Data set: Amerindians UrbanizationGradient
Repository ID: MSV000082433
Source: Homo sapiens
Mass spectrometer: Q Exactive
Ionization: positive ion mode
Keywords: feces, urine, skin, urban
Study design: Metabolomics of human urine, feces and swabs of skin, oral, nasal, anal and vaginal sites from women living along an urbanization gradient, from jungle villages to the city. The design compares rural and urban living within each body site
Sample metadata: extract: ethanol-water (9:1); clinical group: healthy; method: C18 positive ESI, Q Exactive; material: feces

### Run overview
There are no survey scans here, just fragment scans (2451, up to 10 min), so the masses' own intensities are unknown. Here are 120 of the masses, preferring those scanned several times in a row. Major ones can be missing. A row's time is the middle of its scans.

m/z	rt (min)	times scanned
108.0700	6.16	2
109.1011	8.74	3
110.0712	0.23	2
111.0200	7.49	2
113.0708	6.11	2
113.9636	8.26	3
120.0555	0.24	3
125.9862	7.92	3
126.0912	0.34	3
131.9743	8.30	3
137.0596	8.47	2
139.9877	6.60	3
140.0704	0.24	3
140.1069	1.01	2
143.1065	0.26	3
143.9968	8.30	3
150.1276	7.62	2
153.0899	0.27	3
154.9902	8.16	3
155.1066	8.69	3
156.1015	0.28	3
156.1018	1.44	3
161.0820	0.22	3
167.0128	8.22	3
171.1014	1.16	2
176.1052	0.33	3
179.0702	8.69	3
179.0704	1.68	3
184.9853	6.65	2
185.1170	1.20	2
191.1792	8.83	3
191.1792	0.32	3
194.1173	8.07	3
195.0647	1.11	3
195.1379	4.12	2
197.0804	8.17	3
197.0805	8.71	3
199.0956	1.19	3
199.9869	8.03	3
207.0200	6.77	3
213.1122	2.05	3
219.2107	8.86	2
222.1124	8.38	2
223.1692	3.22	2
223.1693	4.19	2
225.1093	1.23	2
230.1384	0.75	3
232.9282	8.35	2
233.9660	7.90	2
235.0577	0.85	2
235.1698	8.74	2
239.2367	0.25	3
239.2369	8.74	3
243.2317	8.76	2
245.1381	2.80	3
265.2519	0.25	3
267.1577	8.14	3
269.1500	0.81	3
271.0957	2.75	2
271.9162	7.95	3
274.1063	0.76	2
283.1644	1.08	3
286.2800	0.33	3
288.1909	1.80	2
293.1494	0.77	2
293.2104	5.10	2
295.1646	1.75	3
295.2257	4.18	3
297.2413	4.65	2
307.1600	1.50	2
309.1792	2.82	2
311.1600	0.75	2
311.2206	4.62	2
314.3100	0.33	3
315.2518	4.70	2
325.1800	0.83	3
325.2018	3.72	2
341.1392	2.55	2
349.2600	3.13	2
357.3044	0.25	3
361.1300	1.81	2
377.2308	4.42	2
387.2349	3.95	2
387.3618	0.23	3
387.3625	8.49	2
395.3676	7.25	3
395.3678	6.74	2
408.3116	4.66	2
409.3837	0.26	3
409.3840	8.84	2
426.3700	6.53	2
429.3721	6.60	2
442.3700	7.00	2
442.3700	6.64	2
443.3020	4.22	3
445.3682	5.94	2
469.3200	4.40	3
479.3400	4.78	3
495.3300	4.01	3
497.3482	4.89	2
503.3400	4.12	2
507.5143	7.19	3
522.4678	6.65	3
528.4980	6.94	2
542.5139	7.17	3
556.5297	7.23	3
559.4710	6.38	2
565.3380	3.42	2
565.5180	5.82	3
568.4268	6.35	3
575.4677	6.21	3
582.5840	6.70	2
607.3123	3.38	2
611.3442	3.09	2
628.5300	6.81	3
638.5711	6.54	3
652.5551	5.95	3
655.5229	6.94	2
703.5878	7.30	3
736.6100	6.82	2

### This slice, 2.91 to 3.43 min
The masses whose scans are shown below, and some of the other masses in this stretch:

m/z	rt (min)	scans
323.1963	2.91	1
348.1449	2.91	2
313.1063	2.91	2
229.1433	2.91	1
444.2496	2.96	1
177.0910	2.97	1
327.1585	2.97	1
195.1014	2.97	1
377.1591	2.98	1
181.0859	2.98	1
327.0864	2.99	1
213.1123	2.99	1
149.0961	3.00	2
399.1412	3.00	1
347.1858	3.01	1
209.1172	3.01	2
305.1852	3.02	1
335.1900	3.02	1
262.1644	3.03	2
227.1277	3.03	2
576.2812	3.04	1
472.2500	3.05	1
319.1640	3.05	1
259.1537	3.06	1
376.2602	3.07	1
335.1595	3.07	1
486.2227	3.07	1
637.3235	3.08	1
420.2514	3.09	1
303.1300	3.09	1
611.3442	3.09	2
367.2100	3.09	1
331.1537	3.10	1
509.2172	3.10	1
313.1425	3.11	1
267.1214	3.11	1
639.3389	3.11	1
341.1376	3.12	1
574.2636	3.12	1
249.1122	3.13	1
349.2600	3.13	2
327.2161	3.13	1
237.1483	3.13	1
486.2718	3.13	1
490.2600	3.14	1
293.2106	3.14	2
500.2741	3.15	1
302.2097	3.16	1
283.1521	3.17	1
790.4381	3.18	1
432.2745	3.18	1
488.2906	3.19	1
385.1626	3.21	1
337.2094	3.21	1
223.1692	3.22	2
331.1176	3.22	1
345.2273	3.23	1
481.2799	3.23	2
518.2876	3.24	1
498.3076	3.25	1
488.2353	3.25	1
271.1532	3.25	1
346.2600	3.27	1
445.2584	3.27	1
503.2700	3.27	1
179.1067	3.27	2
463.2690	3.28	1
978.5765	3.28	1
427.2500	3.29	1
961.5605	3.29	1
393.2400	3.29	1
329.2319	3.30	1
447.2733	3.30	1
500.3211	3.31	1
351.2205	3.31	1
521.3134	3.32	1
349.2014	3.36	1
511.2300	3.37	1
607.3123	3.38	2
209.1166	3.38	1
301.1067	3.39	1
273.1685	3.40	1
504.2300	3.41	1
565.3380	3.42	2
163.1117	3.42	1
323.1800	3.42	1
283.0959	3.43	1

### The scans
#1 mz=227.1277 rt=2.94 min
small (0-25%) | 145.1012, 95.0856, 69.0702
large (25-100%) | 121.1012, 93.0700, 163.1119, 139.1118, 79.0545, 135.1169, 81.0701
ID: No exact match. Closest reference: Dodecanedioic acid, O=C(O)CCCCCCCCCCC(=O)O ([M+H]+ 231.1591), shifted by -4.0313 (-H4). Likely C12H18O4, observed as [M+H]+. The scaffold is a hypothesis.
Fragment ions:
  m/z 69.0702 C5H9+ loss of C7H10O4
  m/z 79.0545 C6H7+ loss of C6H12O4
  m/z 81.0701 C6H9+ loss of C6H10O4
  m/z 93.0700 C7H9+ loss of C5H10O4
  m/z 95.0856 C7H11+ loss of C5H8O4
  m/z 145.1012 C11H13+
  m/z 163.1119 C11H15O+ loss of CH2O2 + H2O

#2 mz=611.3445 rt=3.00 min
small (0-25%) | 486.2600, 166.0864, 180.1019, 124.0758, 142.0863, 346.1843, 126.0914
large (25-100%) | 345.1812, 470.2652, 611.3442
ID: Likely formula C33H46N4O7 ([M+H]+, ion C33H47N4O7+). Likely class: Tetrapyrroles and derivatives.
Fragment ions:
  m/z 124.0758 C7H10NO+
  m/z 126.0914 C7H12NO+
  m/z 142.0863 C7H12NO2+
  m/z 166.0864 C9H12NO2+
  m/z 180.1019 C10H14NO2+
  m/z 345.1812 C19H25N2O4+
  m/z 470.2652 C26H36N3O5+ loss of C7H11NO2
  m/z 486.2600 C26H36N3O6+ loss of C7H11NO
  m/z 611.3442 precursor
Possible structures for C33H46N4O7 [M+H]+ (probability):
  CCC1C(C=C2NC(Cc3[nH]c(CC4NC(=O)C(C(C)O)=C4C)c(C)c3CCC(=O)O)=C(CCC(=O)O)C2C)NC(=O)C1C 0.09
  CCC1C(CC2=NC(Cc3[nH]c(CC4NC(=O)C(CCO)=C4C)c(C)c3CCC(=O)O)C(CCC(=O)O)=C2C)NC(=O)C1C (in silico) 0.07
  CCC1=C(C)C(Cc2[nH]c(Cc3[nH]c(CC4NC(=O)C(C)C4CCO)c(C)c3CCC(=O)O)c(CCC(=O)O)c2C)NC1=O (in silico) 0.04
  other 0.80

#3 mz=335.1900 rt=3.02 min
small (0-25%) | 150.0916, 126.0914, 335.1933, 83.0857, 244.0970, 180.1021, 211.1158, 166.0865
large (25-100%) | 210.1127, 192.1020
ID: Fragments with one fitting formula: 83.0857 C6H11+. Candidate ion formulas, none certain: C13H27N4O6+, score 0.34.

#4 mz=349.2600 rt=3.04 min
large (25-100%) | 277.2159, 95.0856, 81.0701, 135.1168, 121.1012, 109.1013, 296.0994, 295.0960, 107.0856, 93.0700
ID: Likely formula C18H36O6 ([M+H]+, ion C18H37O6+). Likely class: Fatty Acyls.
Fragment ions:
  m/z 81.0701 C6H9+
  m/z 93.0700 C7H9+
  m/z 95.0856 C7H11+
  m/z 107.0856 C8H11+
  m/z 109.1013 C8H13+
  m/z 277.2159 C18H29O2+
Possible structures for C18H36O6 [M+H]+ (probability):
  9,10,12,13-Tetrahydroxyoctadecanoic acid, CCCCCC(O)C(O)CC(O)C(O)CCCCCCCC(=O)O 0.19
  O=C(O)CCCCCCCC(O)CCC(O)C(O)CCCCCO (in silico) 0.05
  other 0.76

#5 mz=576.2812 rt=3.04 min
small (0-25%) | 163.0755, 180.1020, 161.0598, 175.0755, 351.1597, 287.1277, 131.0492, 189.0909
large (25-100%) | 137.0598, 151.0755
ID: [M+NH4]+ of C30H38O10; a weak lead is COc1cc(CC(CO)C(CO)Cc2ccc(OC(CO)C(O)c3ccc(O)c(OC)c3)c(OC)c2)ccc1O or something close to it. Likely class: Dibenzylbutane lignans.
Fragment ions:
  m/z 131.0492 C9H7O+
  m/z 137.0598 C8H9O2+
  m/z 151.0755 C9H11O2+
  m/z 161.0598 C10H9O2+
  m/z 163.0755 C10H11O2+
  m/z 175.0755 C11H11O2+
  m/z 180.1020 C10H14NO2+
  m/z 189.0909 C12H13O2+
  m/z 287.1277 C17H19O4+
  m/z 351.1597 C22H23O4+
Possible structures for C30H38O10 [M+NH4]+ (probability):
  COc1cc(CC(CO)C(CO)Cc2ccc(OC(CO)C(O)c3ccc(O)c(OC)c3)c(OC)c2)ccc1O 0.33
  other 0.67

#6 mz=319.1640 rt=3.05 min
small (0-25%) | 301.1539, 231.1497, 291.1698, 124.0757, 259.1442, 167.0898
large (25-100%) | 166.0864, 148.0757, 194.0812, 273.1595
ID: Likely formula C17H22N2O4 ([M+H]+, ion C17H23N2O4+).
Fragment ions:
  m/z 124.0757 C7H10NO+ loss of C10H13NO3
  m/z 148.0757 C9H10NO+ loss of C8H13NO3
  m/z 166.0864 C9H12NO2+ loss of C8H11NO2
  m/z 194.0812 C10H12NO3+ loss of C7H11NO
  m/z 231.1497 C14H19N2O+ loss of C3H4O3
  m/z 259.1442 C15H19N2O2+ loss of C2H4O2
  m/z 273.1595 C16H21N2O2+ loss of CH2O2
  m/z 291.1698 C16H23N2O3+ loss of CO
  m/z 301.1539 C17H21N2O3+ loss of H2O

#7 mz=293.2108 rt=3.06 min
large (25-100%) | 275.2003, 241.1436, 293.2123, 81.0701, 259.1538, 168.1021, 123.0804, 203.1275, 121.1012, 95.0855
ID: Composition C18H29O3+; not identified further.
Fragment ions:
  m/z 81.0701 C6H9+
  m/z 95.0855 C7H11+ loss of C11H18O3
  m/z 123.0804 C8H11O+ loss of C10H18O2
  m/z 275.2003 C18H27O2+ loss of H2O
  m/z 293.2123 precursor

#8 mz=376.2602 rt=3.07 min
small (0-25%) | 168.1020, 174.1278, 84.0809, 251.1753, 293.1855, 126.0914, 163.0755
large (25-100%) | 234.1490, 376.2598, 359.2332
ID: Likely formula C21H33N3O3 ([M+H]+, ion C21H34N3O3+).
Fragment ions:
  m/z 84.0809 C5H10N+
  m/z 126.0914 C7H12NO+
  m/z 163.0755 C10H11O2+
  m/z 168.1020 C9H14NO2+
  m/z 174.1278 C12H16N+
  m/z 234.1490 C14H20NO2+ loss of C7H14N2O
  m/z 251.1753 C14H23N2O2+ loss of C7H11NO
  m/z 293.1855 C16H25N2O3+ loss of C5H9N
  m/z 359.2332 C21H31N2O3+ loss of NH3
  m/z 376.2598 precursor

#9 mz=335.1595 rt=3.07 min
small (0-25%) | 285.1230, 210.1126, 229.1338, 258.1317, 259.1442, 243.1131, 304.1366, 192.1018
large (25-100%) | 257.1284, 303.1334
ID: Likely formula C17H22N2O5 ([M+H]+, ion C17H23N2O5+).
Fragment ions:
  m/z 210.1126 C11H16NO3+ loss of C6H7NO2
  m/z 229.1338 C14H17N2O+ loss of C3H6O4
  m/z 243.1131 C14H15N2O2+ loss of C3H8O3
  m/z 257.1284 C15H17N2O2+ loss of C2H6O3
  m/z 259.1442 C15H19N2O2+ loss of C2H4O3
  m/z 285.1230 C16H17N2O3+
  m/z 303.1334 C16H19N2O4+ loss of CH4O

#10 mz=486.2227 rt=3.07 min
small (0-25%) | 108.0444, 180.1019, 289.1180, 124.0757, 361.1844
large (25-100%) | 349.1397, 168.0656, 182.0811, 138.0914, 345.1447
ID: Candidate ion formulas, none certain: C23H37NO8P+, score 0.10.

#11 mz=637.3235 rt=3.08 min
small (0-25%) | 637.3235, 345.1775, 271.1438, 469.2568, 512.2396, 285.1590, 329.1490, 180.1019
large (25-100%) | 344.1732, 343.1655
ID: Likely formula C17H22N2O4 ([2M+H]+, ion C34H45N4O8+). Another ion of the same compound would help confirm this.
Fragment ions:
  m/z 271.1438 C16H19N2O2+
  m/z 343.1655 C19H23N2O4+
  m/z 344.1732 C19H24N2O4+•
  m/z 637.3235 precursor

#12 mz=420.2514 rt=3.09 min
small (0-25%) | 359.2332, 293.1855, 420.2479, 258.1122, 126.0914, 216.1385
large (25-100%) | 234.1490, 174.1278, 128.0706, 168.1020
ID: Tentative composition C22H34N3O5+.
Fragment ions:
  m/z 126.0914 C7H12NO+
  m/z 128.0706 C6H10NO2+
  m/z 168.1020 C9H14NO2+
  m/z 174.1278 C12H16N+
  m/z 216.1385 C14H18NO+
  m/z 234.1490 C14H20NO2+ loss of C8H14N2O3
  m/z 258.1122 C15H16NO3+ loss of C7H18N2O2
  m/z 293.1855 C16H25N2O3+ loss of C6H9NO2
  m/z 359.2332 C21H31N2O3+ loss of CH3NO2
  m/z 420.2479 precursor

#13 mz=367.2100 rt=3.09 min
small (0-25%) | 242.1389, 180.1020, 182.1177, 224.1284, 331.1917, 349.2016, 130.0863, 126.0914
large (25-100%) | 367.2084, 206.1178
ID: Precursor loses H2O to 349.2016.

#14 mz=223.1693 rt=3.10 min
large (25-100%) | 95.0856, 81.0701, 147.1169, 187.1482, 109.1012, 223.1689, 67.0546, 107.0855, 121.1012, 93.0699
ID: Composition C14H23O2+; not identified further.
Fragment ions:
  m/z 67.0546 C5H7+ loss of C9H16O2
  m/z 81.0701 C6H9+ loss of C8H14O2
  m/z 93.0699 C7H9+ loss of C7H14O2
  m/z 95.0856 C7H11+ loss of C7H12O2
  m/z 107.0855 C8H11+ loss of C6H12O2
  m/z 109.1012 C8H13+ loss of C6H10O2
  m/z 147.1169 C11H15+ loss of C3H8O2
  m/z 187.1482 C14H19+ loss of 2 H2O
  m/z 223.1689 precursor

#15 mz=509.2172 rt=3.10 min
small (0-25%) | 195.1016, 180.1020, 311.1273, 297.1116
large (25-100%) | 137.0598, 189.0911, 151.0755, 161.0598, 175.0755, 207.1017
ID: Likely formula C29H32O8 ([M+H]+, ion C29H33O8+).
Fragment ions:
  m/z 137.0598 C8H9O2+
  m/z 151.0755 C9H11O2+
  m/z 161.0598 C10H9O2+
  m/z 175.0755 C11H11O2+
  m/z 189.0911 C12H13O2+
  m/z 195.1016 C11H15O3+
  m/z 207.1017 C12H15O3+
  m/z 297.1116 C18H17O4+
  m/z 311.1273 C19H19O4+ loss of C10H14O4

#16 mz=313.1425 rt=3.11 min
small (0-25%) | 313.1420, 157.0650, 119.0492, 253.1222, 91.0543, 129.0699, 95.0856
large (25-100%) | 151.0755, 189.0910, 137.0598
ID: Composition C19H21O4+; not identified further.
Fragment ions:
  m/z 91.0543 C7H7+
  m/z 95.0856 C7H11+
  m/z 119.0492 C8H7O+ loss of C11H14O3
  m/z 129.0699 C10H9+ loss of C9H12O4
  m/z 137.0598 C8H9O2+ loss of C11H12O2
  m/z 151.0755 C9H11O2+ loss of C10H10O2
  m/z 157.0650 C11H9O+ loss of C8H12O3
  m/z 189.0910 C12H13O2+ loss of C7H8O2
  m/z 253.1222 C17H17O2+ loss of C2H4O2
  m/z 313.1420 precursor

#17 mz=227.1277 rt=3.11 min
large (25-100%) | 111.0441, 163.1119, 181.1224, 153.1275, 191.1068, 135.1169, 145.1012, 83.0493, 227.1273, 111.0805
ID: Composition C12H19O4+; not identified further. Possibly formed in the source.
Fragment ions:
  m/z 83.0493 C5H7O+ loss of C7H12O3
  m/z 111.0441 C6H7O2+ loss of C6H12O2
  m/z 111.0805 C7H11O+ loss of C5H8O3
  m/z 145.1012 C11H13+
  m/z 153.1275 C10H17O+ loss of C2H2O3
  m/z 163.1119 C11H15O+ loss of CH2O2 + H2O
  m/z 181.1224 C11H17O2+ loss of CH2O2
  m/z 191.1068 C12H15O2+ loss of 2 H2O
  m/z 227.1273 precursor

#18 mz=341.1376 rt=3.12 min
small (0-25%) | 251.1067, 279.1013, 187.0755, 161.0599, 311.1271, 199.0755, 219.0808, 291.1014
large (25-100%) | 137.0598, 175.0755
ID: Composition C20H21O5+; not identified further.
Fragment ions:
  m/z 137.0598 C8H9O2+
  m/z 161.0599 C10H9O2+ loss of C10H12O3
  m/z 175.0755 C11H11O2+ loss of C9H10O3
  m/z 187.0755 C12H11O2+ loss of C8H10O3
  m/z 199.0755 C13H11O2+ loss of C7H10O3
  m/z 219.0808 C16H11O+ loss of C4H10O4
  m/z 251.1067 C17H15O2+ loss of C3H6O3
  m/z 279.1013 C18H15O3+ loss of C2H6O2
  m/z 291.1014 C19H15O3+
  m/z 311.1271 C19H19O4+ loss of CH2O
Possible structures for C20H22O6 [M+H-H2O]+ (probability):
  Dehydrodiconiferyl alcohol, COc1cc(C2Oc3c(OC)cc(C=CCO)cc3C2CO)ccc1O 0.09
  COc1cc(C2Oc3cc(C=CCO)cc(OC)c3C2CO)ccc1O 0.03
  other 0.88

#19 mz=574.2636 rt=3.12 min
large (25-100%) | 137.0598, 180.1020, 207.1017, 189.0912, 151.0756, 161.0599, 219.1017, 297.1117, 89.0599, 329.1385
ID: Composition C30H40NO10+; not identified further.
Fragment ions:
  m/z 89.0599 C4H9O2+
  m/z 137.0598 C8H9O2+
  m/z 151.0756 C9H11O2+
  m/z 161.0599 C10H9O2+
  m/z 180.1020 C10H14NO2+
  m/z 189.0912 C12H13O2+
  m/z 207.1017 C12H15O3+
  m/z 219.1017 C13H15O3+
  m/z 297.1117 C18H17O4+
  m/z 329.1385 C19H21O5+

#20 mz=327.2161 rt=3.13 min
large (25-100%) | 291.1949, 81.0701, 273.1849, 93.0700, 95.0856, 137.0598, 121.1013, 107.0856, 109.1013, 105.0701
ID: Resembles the [M+H-H2O]+ spectrum of FA 18:2;O3 (m/z 311.2217); the precursor differs by +O. Ion formula C18H31O5+. Reads as an extra oxygen (hydroxylated or oxidized form). The scaffold is a hypothesis.
Fragment ions:
  m/z 81.0701 C6H9+
  m/z 93.0700 C7H9+
  m/z 95.0856 C7H11+
  m/z 105.0701 C8H9+
  m/z 107.0856 C8H11+
  m/z 109.1013 C8H13+
  m/z 273.1849 C18H25O2+ loss of 3 H2O
  m/z 291.1949 C18H27O3+ loss of 2 H2O

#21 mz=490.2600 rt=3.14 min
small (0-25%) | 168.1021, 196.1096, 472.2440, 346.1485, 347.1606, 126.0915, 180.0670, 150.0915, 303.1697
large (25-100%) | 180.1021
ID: No annotation.

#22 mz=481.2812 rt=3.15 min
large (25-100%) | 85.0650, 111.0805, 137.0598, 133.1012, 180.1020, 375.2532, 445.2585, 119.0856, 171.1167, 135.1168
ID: Composition C26H41O8+; not identified further.
Fragment ions:
  m/z 85.0650 C5H9O+
  m/z 111.0805 C7H11O+
  m/z 119.0856 C9H11+
  m/z 137.0598 C8H9O2+
  m/z 171.1167 C13H15+
  m/z 375.2532 C23H35O4+ loss of C3H6O4
  m/z 445.2585 C26H37O6+ loss of 2 H2O

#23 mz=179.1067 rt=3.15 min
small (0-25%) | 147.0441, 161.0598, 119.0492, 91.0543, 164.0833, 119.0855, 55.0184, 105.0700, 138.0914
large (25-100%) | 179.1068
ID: Precursor loses C2H4O2 to 119.0855. Fragments with one fitting formula: 119.0855 C9H11+, 105.0700 C8H9+, 91.0543 C7H7+, 55.0184 C3H3O+. Often a marker: 91.0543 (benzyl or tropylium); isomers are possible.

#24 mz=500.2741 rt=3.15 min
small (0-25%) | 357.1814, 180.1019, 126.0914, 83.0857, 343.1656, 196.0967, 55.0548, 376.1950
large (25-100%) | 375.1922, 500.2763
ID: Fragments with one fitting formula: 83.0857 C6H11+, 55.0548 C4H7+. Candidate ion formulas, none certain: C27H38N3O6+, score 0.09.

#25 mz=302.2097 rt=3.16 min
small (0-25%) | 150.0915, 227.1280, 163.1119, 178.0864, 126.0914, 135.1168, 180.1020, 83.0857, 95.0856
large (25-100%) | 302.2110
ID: Fragments with one fitting formula: 95.0856 C7H11+, 83.0857 C6H11+.

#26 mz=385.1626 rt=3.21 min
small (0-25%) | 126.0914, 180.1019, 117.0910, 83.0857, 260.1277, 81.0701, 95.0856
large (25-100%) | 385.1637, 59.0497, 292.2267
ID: Fragments with one fitting formula: 95.0856 C7H11+, 83.0857 C6H11+, 81.0701 C6H9+, 59.0497 C3H7O+.

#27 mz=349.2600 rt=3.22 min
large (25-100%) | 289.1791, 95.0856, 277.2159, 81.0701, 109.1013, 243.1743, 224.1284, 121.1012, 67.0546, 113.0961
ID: Likely formula C18H36O6 ([M+H]+, ion C18H37O6+). Likely class: Fatty Acyls.
Fragment ions:
  m/z 67.0546 C5H7+
  m/z 81.0701 C6H9+
  m/z 95.0856 C7H11+
  m/z 109.1013 C8H13+
  m/z 113.0961 C7H13O+
  m/z 277.2159 C18H29O2+

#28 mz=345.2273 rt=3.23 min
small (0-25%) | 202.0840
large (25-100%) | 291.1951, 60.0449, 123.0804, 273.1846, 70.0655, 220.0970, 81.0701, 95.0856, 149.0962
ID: Precursor loses 3 H2O to 291.1951. Fragments with one fitting formula: 95.0856 C7H11+, 81.0701 C6H9+, 70.0655 C4H8N+, 60.0449 C2H6NO+. Often a marker: 70.0655 (proline immonium); isomers are possible. Candidate ion formulas, none certain: C19H29N4O2+, score 0.13.

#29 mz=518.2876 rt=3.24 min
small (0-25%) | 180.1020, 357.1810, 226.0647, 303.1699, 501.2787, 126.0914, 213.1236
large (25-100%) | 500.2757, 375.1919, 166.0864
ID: Precursor loses H2O to 500.2757. Candidate ion formulas, none certain: C27H40N3O7+, score 0.16.

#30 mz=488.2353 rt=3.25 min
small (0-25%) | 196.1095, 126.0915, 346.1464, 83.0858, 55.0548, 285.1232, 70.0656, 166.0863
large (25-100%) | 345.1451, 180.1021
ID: Tentative composition C25H34N3O7+.
Fragment ions:
  m/z 83.0858 C6H11+
  m/z 126.0915 C7H12NO+
  m/z 180.1021 C10H14NO2+
  m/z 345.1451 C18H21N2O5+ loss of C7H13NO2

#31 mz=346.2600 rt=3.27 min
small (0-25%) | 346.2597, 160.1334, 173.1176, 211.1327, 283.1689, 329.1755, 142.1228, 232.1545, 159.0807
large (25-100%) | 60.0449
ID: Tentative composition C18H36NO5+. A better scan would help confirm this.
Fragment ions:
  m/z 159.0807 C11H11O+
  m/z 160.1334 C8H18NO2+ loss of C10H18O3
  m/z 173.1176 C9H17O3+ loss of C9H19NO2
  m/z 232.1545 C11H22NO4+ loss of C7H14O
  m/z 346.2597 precursor

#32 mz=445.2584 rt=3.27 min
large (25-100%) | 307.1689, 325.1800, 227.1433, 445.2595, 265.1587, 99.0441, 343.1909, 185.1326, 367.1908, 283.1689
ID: Tentative composition C26H37O6+.
Fragment ions:
  m/z 99.0441 C5H7O2+
  m/z 185.1326 C14H17+
  m/z 227.1433 C16H19O+
  m/z 265.1587 C19H21O+ loss of C7H16O5
  m/z 283.1689 C19H23O2+ loss of C7H14O4
  m/z 325.1800 C21H25O3+ loss of C5H12O3
  m/z 343.1909 C21H27O4+ loss of C5H10O2
  m/z 367.1908 C23H27O4+
  m/z 445.2595 precursor

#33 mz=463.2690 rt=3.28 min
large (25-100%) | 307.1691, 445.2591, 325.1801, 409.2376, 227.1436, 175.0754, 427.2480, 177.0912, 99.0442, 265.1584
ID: Tentative composition C26H39O7+.
Fragment ions:
  m/z 99.0442 C5H7O2+
  m/z 175.0754 C11H11O2+
  m/z 177.0912 C11H13O2+
  m/z 227.1436 C16H19O+
  m/z 409.2376 C26H33O4+ loss of 3 H2O
  m/z 427.2480 C26H35O5+ loss of 2 H2O
  m/z 445.2591 C26H37O6+ loss of H2O

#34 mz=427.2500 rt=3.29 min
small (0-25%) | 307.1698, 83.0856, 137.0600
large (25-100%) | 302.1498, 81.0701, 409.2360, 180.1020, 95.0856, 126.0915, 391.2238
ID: Fragments with one fitting formula: 95.0856 C7H11+, 83.0856 C6H11+, 81.0701 C6H9+.

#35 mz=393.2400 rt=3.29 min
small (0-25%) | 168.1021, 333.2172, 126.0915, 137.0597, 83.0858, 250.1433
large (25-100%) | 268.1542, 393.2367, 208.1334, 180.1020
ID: Fragments with one fitting formula: 83.0858 C6H11+. Candidate ion formulas, none certain: C21H33N2O5+, score 0.09.

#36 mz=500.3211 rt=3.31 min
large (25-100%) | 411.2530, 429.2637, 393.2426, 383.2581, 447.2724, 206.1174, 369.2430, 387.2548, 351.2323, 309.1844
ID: Tentative composition C26H46NO8+.
Fragment ions:
  m/z 206.1174 C12H16NO2+
  m/z 351.2323 C24H31O2+
  m/z 369.2430 C24H33O3+
  m/z 383.2581 C25H35O3+
  m/z 387.2548 C24H35O4+
  m/z 411.2530 C26H35O4+
  m/z 429.2637 C26H37O5+
  m/z 447.2724 C26H39O6+ loss of 2 H2O + NH3

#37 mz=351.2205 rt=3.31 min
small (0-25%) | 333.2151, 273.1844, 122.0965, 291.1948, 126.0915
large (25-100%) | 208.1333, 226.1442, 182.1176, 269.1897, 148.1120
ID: Fragments with one fitting formula: 148.1120 C10H14N+, 122.0965 C8H12N+.

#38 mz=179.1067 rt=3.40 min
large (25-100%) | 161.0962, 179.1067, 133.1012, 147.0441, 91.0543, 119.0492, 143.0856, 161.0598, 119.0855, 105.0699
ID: Likely formula C11H14O2 ([M+H]+, ion C11H15O2+).
Fragment ions:
  m/z 91.0543 C7H7+ loss of C4H8O2
  m/z 105.0699 C8H9+ loss of C3H6O2
  m/z 119.0492 C8H7O+ loss of C3H8O
  m/z 119.0855 C9H11+ loss of C2H4O2
  m/z 143.0856 C11H11+ loss of 2 H2O
  m/z 161.0962 C11H13O+ loss of H2O
  m/z 179.1067 precursor

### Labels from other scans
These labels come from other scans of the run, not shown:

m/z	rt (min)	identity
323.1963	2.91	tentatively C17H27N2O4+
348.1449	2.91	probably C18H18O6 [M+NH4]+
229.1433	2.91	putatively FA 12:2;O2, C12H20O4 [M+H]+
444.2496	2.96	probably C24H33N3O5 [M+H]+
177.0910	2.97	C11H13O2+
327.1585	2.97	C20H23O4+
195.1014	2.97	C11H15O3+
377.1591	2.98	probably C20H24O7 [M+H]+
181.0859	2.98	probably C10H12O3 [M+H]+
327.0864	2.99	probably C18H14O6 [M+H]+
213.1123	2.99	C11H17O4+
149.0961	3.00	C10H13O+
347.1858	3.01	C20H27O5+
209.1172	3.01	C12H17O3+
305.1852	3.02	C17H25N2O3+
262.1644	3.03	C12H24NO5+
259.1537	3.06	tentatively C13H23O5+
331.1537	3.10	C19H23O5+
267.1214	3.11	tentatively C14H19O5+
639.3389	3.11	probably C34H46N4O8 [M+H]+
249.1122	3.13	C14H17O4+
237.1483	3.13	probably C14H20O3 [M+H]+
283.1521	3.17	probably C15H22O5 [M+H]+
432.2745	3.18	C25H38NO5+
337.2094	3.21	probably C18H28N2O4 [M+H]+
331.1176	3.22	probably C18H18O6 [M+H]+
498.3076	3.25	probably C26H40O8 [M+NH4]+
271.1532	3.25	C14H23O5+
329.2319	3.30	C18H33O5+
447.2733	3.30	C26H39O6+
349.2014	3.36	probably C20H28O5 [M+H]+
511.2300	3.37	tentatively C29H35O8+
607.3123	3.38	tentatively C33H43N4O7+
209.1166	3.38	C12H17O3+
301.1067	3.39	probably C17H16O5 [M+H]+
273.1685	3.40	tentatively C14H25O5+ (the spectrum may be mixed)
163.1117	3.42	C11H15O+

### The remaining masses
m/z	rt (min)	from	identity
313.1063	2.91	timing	probably [M+H-H2O]+ of the molecule that gives 348.1449 (C18H18O6)
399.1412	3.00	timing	probably [M+Na]+ of the molecule that gives 377.1591 (C20H24O7)
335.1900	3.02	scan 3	unknown
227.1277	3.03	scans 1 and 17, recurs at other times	probably C12H18O4 [M+H]+ (perhaps background, or a peak's tail)
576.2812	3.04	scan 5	tentatively COc1cc(CC(CO)C(CO)Cc2ccc(OC(CO)C(O)c3ccc(O)c(OC)c3)c(OC)c2)ccc1O or an isomer, C30H38O10 [M+NH4]+
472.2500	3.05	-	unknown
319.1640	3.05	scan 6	probably C17H22N2O4 [M+H]+
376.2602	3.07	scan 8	probably C21H33N3O3 [M+H]+
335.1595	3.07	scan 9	probably C17H22N2O5 [M+H]+
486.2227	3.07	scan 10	unknown
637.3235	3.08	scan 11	probably C17H22N2O4 [2M+H]+
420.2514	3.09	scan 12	tentatively C22H34N3O5+
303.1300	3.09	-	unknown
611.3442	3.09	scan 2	probably C33H46N4O7 [M+H]+
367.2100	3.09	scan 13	unknown
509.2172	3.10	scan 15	probably C29H32O8 [M+H]+
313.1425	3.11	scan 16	C19H21O4+
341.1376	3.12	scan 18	C20H21O5+
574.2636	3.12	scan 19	C30H40NO10+
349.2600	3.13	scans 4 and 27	probably C18H36O6 [M+H]+
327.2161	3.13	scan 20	C18H31O5+
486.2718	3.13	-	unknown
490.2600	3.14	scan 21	unknown
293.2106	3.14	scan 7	C18H29O3+
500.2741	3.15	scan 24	unknown
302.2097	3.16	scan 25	unknown
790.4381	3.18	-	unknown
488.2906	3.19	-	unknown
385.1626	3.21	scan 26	unknown
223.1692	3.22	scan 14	C14H23O2+
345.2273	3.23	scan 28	unknown
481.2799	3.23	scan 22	C26H41O8+
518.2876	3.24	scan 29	unknown
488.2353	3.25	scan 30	tentatively C25H34N3O7+
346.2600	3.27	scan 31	tentatively C18H36NO5+
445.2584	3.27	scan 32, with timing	probably [M+H-2H2O]+ of the molecule that gives 498.3076 (C26H40O8)
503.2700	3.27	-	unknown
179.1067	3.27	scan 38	probably C11H14O2 [M+H]+
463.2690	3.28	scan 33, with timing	probably [M+H-H2O]+ of the molecule that gives 498.3076 (C26H40O8)
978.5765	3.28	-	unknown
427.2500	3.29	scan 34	unknown
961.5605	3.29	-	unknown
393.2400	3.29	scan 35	unknown
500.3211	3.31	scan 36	tentatively C26H46NO8+
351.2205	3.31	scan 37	unknown
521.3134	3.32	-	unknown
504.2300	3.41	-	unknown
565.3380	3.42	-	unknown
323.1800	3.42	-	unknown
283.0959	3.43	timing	probably [M+H-H2O]+ of the molecule that gives 301.1067 (C17H16O5)

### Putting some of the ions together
- At 2.91 min, 2 masses probably come from one molecule, C18H18O6: 348.1449 [M+NH4]+ and 313.1063 [M+H-H2O]+.
- At 2.98 min, 2 masses probably come from one molecule, C20H24O7: 377.1591 [M+H]+ and 399.1412 [M+Na]+.
- At 3.25 min, 3 masses probably come from one molecule, C26H40O8: 498.3076 [M+NH4]+, 463.2690 [M+H-H2O]+ and 445.2584 [M+H-2H2O]+.
- At 3.39 min, 2 masses probably come from one molecule, C17H16O5: 301.1067 [M+H]+ and 283.0959 [M+H-H2O]+.